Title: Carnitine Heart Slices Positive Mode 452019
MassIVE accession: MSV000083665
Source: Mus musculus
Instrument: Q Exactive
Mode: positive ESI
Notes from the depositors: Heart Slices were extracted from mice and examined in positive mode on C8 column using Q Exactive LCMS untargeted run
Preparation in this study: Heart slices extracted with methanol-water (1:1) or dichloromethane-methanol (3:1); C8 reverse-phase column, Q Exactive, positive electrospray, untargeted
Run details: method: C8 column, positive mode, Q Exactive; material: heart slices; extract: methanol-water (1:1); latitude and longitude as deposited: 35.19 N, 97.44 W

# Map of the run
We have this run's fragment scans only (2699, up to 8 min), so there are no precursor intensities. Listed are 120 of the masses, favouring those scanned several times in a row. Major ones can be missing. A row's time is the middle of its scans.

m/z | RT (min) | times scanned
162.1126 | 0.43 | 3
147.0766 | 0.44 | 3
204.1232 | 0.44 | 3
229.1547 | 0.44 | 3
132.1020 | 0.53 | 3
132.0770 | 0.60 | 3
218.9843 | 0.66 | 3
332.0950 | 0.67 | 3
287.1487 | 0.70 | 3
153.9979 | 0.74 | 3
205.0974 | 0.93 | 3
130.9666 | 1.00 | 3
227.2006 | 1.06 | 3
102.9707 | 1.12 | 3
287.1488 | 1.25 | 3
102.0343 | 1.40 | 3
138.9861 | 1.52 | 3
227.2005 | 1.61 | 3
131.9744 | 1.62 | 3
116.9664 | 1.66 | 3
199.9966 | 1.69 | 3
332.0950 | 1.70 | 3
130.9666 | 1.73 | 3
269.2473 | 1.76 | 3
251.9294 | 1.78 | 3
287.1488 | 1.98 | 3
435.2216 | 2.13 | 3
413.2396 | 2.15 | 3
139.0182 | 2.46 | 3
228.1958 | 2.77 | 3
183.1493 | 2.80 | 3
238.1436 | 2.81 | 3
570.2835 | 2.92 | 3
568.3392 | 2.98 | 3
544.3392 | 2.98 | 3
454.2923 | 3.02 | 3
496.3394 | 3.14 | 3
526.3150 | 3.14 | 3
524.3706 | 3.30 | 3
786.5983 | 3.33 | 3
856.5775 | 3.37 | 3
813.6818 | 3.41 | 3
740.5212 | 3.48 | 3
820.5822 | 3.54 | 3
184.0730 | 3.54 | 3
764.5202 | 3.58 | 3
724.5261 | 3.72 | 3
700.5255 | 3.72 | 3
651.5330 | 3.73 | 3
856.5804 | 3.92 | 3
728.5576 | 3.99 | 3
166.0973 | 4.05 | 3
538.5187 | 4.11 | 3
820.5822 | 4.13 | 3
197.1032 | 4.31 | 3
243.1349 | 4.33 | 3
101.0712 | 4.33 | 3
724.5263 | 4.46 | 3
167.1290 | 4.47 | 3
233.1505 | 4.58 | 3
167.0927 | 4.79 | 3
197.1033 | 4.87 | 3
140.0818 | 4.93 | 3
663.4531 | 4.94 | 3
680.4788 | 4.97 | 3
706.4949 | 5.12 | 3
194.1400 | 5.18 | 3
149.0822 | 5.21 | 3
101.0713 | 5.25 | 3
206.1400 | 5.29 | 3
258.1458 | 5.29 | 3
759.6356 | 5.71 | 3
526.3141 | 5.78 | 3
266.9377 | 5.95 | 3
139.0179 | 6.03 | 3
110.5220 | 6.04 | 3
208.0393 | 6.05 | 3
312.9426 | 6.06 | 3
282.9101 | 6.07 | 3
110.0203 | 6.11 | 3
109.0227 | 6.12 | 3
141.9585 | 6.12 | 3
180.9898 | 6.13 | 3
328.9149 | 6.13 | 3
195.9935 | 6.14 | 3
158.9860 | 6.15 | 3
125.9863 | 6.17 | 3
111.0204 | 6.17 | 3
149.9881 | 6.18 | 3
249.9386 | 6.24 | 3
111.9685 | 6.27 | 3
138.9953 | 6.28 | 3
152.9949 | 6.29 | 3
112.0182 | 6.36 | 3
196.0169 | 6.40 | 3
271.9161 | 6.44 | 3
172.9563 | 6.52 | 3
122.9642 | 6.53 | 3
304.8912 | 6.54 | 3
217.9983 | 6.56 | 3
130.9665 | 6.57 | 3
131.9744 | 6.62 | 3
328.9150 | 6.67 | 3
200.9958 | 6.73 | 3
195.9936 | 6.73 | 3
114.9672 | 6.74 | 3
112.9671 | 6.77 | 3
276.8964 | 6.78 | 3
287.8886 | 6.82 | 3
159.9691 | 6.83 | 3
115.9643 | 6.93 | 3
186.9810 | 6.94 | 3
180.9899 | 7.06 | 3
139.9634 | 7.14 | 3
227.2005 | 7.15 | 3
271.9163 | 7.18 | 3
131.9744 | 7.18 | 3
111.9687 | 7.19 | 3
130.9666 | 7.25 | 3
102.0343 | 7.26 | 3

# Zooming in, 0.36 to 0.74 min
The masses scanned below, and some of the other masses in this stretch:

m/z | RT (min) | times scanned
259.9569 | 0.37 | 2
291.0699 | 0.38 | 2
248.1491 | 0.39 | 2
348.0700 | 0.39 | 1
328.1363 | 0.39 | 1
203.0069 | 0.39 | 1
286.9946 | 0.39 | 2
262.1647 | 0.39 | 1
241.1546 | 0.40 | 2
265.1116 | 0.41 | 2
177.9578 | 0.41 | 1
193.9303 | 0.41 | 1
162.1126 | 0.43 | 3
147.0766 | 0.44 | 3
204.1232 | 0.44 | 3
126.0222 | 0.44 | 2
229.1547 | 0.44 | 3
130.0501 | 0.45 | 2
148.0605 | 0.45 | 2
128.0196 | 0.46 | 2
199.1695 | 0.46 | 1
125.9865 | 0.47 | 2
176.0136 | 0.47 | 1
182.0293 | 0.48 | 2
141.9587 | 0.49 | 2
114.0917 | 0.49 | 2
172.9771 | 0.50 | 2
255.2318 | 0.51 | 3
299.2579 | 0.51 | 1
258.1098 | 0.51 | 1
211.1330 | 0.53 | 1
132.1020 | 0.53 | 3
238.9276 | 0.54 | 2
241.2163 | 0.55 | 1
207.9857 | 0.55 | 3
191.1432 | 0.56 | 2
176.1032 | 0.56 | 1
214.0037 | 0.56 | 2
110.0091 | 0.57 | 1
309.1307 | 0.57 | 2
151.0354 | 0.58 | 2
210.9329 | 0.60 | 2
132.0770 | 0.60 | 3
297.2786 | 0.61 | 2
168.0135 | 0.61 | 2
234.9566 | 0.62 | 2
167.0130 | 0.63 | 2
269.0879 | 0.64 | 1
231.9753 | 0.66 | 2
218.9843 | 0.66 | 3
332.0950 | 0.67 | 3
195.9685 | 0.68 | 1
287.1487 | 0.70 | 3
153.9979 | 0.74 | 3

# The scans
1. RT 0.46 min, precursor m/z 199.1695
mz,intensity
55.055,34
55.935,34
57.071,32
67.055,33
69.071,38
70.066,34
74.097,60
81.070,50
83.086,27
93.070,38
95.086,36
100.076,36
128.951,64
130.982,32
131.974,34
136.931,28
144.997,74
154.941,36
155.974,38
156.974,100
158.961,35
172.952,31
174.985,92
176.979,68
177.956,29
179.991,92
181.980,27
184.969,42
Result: Small ions: 95.086 C7H11+, 83.086 C6H11+, 81.070 C6H9+, 69.071 C5H9+, 67.055 C5H7+, 57.071 C4H9+, 55.055 C4H7+.

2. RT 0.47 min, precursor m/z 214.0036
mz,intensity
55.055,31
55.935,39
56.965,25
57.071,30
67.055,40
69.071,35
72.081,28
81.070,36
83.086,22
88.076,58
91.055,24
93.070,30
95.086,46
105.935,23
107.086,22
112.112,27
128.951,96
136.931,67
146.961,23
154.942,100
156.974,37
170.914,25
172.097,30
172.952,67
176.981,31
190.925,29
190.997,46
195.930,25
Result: Not annotated.

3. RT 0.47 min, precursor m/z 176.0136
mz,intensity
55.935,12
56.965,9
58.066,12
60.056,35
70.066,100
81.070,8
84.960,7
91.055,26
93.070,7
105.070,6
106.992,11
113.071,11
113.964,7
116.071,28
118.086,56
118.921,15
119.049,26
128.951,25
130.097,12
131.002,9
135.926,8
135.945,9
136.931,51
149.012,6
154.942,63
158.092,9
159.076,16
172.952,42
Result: Reads as inorganic or metal-containing ion. This scan alone may not settle the call.

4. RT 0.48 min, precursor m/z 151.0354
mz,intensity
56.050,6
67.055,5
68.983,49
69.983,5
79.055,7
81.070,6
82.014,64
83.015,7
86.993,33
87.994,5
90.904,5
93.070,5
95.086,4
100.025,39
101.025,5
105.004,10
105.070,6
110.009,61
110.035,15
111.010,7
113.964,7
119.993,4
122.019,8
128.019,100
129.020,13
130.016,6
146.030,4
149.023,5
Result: Small ions: 79.055 C6H7+, 67.055 C5H7+.

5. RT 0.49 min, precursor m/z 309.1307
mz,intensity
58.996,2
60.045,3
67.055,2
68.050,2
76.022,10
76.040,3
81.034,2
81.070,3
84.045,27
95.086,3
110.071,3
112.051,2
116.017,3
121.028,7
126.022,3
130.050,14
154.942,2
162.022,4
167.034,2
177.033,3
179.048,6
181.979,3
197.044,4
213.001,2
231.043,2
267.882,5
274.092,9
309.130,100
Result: Best ion formula, uncertain: C14H22NaO6+. Another ion of the same compound would help confirm this.

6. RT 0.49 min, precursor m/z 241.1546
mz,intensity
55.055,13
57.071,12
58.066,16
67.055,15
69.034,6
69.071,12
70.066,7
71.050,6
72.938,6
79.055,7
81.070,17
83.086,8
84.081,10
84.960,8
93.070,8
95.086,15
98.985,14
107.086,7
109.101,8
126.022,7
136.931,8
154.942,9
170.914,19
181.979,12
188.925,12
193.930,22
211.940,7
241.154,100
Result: Best ion formula, uncertain: C12H21N2O3+. This scan alone may not settle the call.
Peaks:
55.055 C4H7+
57.071 C4H9+
58.066 C3H8N+
67.055 C5H7+
69.034 C4H5O+
69.071 C5H9+
70.066 C4H8N+
71.050 C4H7O+
79.055 C6H7+
81.070 C6H9+
83.086 C6H11+
84.081 C5H10N+
93.070 C7H9+
95.086 C7H11+
107.086 C8H11+
109.101 C8H13+
241.154 C12H21N2O3+ (precursor)

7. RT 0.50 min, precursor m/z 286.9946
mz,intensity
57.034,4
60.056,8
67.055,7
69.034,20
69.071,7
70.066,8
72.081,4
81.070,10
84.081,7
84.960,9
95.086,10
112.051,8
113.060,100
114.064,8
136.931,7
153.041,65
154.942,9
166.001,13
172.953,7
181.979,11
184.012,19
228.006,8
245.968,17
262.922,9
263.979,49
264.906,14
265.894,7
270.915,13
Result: Small ions: 84.081 C5H10N+, 81.070 C6H9+, 70.066 C4H8N+, 69.071 C5H9+, 69.034 C4H5O+, 67.055 C5H7+.

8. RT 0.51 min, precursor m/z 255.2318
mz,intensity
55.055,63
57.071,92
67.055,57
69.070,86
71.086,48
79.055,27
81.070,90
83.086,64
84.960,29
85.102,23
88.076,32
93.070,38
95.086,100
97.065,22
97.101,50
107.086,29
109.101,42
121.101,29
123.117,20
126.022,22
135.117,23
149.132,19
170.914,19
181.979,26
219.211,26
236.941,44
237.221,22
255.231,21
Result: Neutral losses: H2O to 237.221, 2 H2O to 219.211. Small ions: 123.117 C9H15+, 109.101 C8H13+, 97.101 C7H13+, 97.065 C6H9O+, 95.086 C7H11+, 85.102 C6H13+, 83.086 C6H11+, 81.070 C6H9+, 71.086 C5H11+, 69.070 C5H9+, 67.055 C5H7+, 57.071 C4H9+, 55.055 C4H7+.

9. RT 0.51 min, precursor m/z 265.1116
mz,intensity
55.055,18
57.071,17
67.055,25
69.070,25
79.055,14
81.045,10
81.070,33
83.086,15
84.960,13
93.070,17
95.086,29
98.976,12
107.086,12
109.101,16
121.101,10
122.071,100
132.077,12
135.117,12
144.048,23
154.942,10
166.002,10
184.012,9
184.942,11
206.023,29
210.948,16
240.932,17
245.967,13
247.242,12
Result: Best ion formula, uncertain: C12H17N4OS+. Likely class: Diazines.
Peaks:
55.055 C4H7+
57.071 C4H9+
67.055 C5H7+
69.070 C5H9+
79.055 C6H7+
81.045 C4H5N2+
81.070 C6H9+
83.086 C6H11+
93.070 C7H9+
95.086 C7H11+
107.086 C8H11+
109.101 C8H13+
121.101 C9H13+
122.071 C6H8N3+
135.117 C10H15+
144.048 C6H10NOS+

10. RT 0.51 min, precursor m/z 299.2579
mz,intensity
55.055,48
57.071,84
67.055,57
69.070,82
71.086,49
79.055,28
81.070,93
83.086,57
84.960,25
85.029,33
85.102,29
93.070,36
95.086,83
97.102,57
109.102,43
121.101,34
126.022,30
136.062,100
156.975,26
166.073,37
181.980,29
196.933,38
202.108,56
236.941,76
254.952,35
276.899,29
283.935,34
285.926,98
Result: Small ions: 109.102 C8H13+, 97.102 C7H13+, 95.086 C7H11+, 93.070 C7H9+, 85.102 C6H13+, 85.029 C4H5O2+, 83.086 C6H11+, 81.070 C6H9+, 79.055 C6H7+, 71.086 C5H11+, 69.070 C5H9+, 67.055 C5H7+, 57.071 C4H9+, 55.055 C4H7+.

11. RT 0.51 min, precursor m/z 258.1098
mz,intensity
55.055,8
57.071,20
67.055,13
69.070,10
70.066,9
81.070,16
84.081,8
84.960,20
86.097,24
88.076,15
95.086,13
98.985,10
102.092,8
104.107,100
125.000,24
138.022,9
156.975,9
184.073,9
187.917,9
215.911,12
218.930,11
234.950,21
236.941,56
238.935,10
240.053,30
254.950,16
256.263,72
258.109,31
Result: Ion formula C8H21NO6P+; adduct and structure open.

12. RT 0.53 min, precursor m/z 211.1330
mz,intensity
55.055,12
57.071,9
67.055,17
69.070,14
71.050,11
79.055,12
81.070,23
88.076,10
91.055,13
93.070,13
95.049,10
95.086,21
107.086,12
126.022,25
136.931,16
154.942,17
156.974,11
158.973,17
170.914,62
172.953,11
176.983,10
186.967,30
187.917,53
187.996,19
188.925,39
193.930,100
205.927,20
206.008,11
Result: Best ion formula, uncertain: C12H19O3+. This scan alone may not settle the call. Some main peaks are unassigned, so the spectrum may be mixed.

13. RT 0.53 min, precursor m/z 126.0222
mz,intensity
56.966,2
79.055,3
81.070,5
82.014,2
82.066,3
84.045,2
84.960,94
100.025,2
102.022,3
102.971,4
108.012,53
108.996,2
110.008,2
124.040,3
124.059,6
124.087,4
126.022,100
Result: Ion formula C2H8NO3S+; adduct and structure open.

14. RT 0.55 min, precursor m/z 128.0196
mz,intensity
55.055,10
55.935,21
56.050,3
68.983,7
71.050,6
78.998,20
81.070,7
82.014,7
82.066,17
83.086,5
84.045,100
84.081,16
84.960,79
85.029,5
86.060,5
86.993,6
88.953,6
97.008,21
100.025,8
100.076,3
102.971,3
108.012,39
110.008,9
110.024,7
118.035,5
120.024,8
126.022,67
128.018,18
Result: Unassigned.

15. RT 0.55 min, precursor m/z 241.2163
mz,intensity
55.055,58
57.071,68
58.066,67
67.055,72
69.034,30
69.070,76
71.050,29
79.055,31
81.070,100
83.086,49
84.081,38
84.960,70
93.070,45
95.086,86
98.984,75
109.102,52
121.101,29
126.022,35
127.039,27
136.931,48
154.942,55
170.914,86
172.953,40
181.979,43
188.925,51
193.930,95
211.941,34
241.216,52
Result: Small ions: 109.102 C8H13+, 95.086 C7H11+, 83.086 C6H11+, 81.070 C6H9+, 71.050 C4H7O+, 69.070 C5H9+, 69.034 C4H5O+, 67.055 C5H7+, 57.071 C4H9+, 55.055 C4H7+.

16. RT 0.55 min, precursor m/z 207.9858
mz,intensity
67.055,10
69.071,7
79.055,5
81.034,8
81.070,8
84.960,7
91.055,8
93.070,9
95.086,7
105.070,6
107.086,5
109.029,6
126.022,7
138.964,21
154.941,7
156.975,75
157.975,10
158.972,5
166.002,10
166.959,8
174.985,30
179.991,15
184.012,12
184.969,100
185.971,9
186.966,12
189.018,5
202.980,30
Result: Reads as inorganic or metal-containing ion.

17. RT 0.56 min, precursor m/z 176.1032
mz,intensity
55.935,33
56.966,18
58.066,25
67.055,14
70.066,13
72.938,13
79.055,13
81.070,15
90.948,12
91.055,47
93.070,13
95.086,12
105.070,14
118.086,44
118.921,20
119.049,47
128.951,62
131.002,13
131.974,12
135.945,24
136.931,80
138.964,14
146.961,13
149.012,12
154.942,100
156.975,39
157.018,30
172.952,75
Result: Ion formula C6H14N3O3+; adduct and structure open. This scan alone may not settle the call. Some main peaks are unassigned, so the spectrum may be mixed.

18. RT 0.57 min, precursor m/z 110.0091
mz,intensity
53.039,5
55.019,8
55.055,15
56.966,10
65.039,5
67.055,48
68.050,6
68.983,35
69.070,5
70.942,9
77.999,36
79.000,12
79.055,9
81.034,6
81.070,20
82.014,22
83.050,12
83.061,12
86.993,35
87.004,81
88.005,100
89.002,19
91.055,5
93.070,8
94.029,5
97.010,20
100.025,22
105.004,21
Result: Neutral losses: CO to 82.014.

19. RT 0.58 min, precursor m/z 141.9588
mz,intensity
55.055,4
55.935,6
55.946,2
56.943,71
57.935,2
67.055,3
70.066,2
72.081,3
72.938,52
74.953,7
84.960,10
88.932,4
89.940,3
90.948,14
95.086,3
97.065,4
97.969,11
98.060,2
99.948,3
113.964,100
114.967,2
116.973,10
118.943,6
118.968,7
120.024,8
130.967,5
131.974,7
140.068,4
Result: Reads as iron adduct ion (FeC3H4NO2+).

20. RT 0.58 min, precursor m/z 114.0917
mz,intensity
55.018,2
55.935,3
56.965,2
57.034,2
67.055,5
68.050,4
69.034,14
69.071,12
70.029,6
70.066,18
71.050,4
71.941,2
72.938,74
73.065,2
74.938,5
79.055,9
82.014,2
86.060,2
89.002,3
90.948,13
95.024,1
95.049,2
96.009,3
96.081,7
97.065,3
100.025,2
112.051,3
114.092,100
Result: Likely formula C6H11NO ([M+H]+, ion C6H12NO+).

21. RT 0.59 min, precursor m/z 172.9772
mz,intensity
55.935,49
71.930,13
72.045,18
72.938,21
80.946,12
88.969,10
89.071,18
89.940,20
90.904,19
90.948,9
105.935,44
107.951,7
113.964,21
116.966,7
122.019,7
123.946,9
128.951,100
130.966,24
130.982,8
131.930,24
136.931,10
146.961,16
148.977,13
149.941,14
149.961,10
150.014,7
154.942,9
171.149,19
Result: Reads as inorganic or metal-containing ion.

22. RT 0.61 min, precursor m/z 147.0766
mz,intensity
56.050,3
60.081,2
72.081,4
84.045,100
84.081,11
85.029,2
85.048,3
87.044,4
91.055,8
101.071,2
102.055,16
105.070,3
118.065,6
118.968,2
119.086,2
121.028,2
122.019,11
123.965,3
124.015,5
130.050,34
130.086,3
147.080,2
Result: [M+H]+ of C5H10N2O3, probably Glutamine, NC(=O)CCC(N)C(=O)O. Likely class: Carboxylic acids and derivatives.
Ranked candidates for C5H10N2O3 [M+H]+:
Glutamine, NC(=O)CCC(N)C(=O)O (0.90)
not listed (0.10)
Peaks:
72.081 C4H10N+
84.045 C4H6NO+
102.055 C4H8NO2+
130.050 C5H8NO3+

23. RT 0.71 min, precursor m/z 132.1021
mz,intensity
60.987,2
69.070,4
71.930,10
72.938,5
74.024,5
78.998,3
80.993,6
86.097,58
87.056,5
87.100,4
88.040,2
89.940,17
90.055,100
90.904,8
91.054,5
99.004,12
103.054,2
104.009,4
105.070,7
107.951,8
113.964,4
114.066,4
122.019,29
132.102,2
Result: Likely formula C6H13NO2 ([M+H]+, ion C6H14NO2+). This scan alone may not settle the call.
Ranked candidates for C6H13NO2 [M+H]+:
Leucine, CC(C)CC(N)C(=O)O (0.10)
2-(propan-2-ylamino)propanoic acid, CC(C)NC(C)C(=O)O (0.03)
not listed (0.87)
Peaks:
74.024 C2H4NO2+
86.097 C5H12N+
90.055 C3H8NO2+
132.102 C6H14NO2+ (precursor)

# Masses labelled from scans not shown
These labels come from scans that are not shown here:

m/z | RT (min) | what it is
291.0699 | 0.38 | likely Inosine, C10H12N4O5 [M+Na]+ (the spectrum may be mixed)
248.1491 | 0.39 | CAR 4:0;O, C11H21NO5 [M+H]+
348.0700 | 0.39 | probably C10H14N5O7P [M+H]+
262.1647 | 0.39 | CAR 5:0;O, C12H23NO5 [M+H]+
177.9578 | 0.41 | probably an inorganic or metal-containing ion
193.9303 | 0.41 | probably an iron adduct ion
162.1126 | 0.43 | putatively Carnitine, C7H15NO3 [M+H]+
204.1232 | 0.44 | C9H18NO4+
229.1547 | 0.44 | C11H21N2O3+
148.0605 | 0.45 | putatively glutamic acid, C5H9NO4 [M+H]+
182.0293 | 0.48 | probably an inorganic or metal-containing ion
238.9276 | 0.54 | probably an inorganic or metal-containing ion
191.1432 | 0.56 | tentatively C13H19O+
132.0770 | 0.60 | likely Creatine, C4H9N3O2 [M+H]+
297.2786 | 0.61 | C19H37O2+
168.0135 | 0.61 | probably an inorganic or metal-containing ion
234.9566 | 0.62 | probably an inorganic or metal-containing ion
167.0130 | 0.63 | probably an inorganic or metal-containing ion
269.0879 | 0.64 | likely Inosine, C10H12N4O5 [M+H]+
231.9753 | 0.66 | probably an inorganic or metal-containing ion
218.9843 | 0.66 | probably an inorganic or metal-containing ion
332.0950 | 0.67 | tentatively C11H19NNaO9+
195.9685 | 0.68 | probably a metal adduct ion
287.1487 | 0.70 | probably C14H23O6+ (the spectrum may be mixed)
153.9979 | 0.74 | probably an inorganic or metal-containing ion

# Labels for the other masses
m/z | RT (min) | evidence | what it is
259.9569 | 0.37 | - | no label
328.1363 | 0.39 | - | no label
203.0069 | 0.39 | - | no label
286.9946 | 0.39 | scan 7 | no label
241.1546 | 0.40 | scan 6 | tentatively C12H21N2O3+
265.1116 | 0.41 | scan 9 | tentatively C12H17N4OS+
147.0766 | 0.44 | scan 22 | likely Glutamine, C5H10N2O3 [M+H]+
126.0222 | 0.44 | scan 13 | probably C2H8NO3S+
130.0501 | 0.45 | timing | probably [M+H-NH3]+ of the molecule that gives 147.0766 (likely Glutamine)
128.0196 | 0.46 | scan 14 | no label
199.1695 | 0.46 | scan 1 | no label
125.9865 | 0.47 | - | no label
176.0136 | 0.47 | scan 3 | probably an inorganic or metal-containing ion
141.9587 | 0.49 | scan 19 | probably an iron adduct ion
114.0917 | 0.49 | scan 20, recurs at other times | probably C6H11NO [M+H]+ (perhaps background, or a peak's tail)
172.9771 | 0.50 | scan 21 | probably an inorganic or metal-containing ion
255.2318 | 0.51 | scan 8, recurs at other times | no label (perhaps background, or a peak's tail)
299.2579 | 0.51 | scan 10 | no label
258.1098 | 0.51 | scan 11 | probably C8H21NO6P+
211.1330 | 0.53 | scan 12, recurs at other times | tentatively C12H19O3+ (the spectrum may be mixed) (perhaps background, or a peak's tail)
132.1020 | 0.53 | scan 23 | probably C6H13NO2 [M+H]+
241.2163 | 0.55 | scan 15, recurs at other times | no label (perhaps background, or a peak's tail)
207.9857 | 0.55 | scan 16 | probably an inorganic or metal-containing ion
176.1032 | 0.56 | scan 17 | probably C6H14N3O3+ (the spectrum may be mixed)
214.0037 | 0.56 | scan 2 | no label
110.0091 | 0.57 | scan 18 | no label
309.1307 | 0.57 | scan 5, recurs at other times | tentatively C14H22NaO6+ (perhaps background, or a peak's tail)
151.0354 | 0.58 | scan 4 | no label
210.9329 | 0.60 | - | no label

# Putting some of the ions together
- At 0.44 min, 2 masses probably come from one molecule, likely Glutamine (C5H10N2O3): 147.0766 [M+H]+ and 130.0501 [M+H-NH3]+.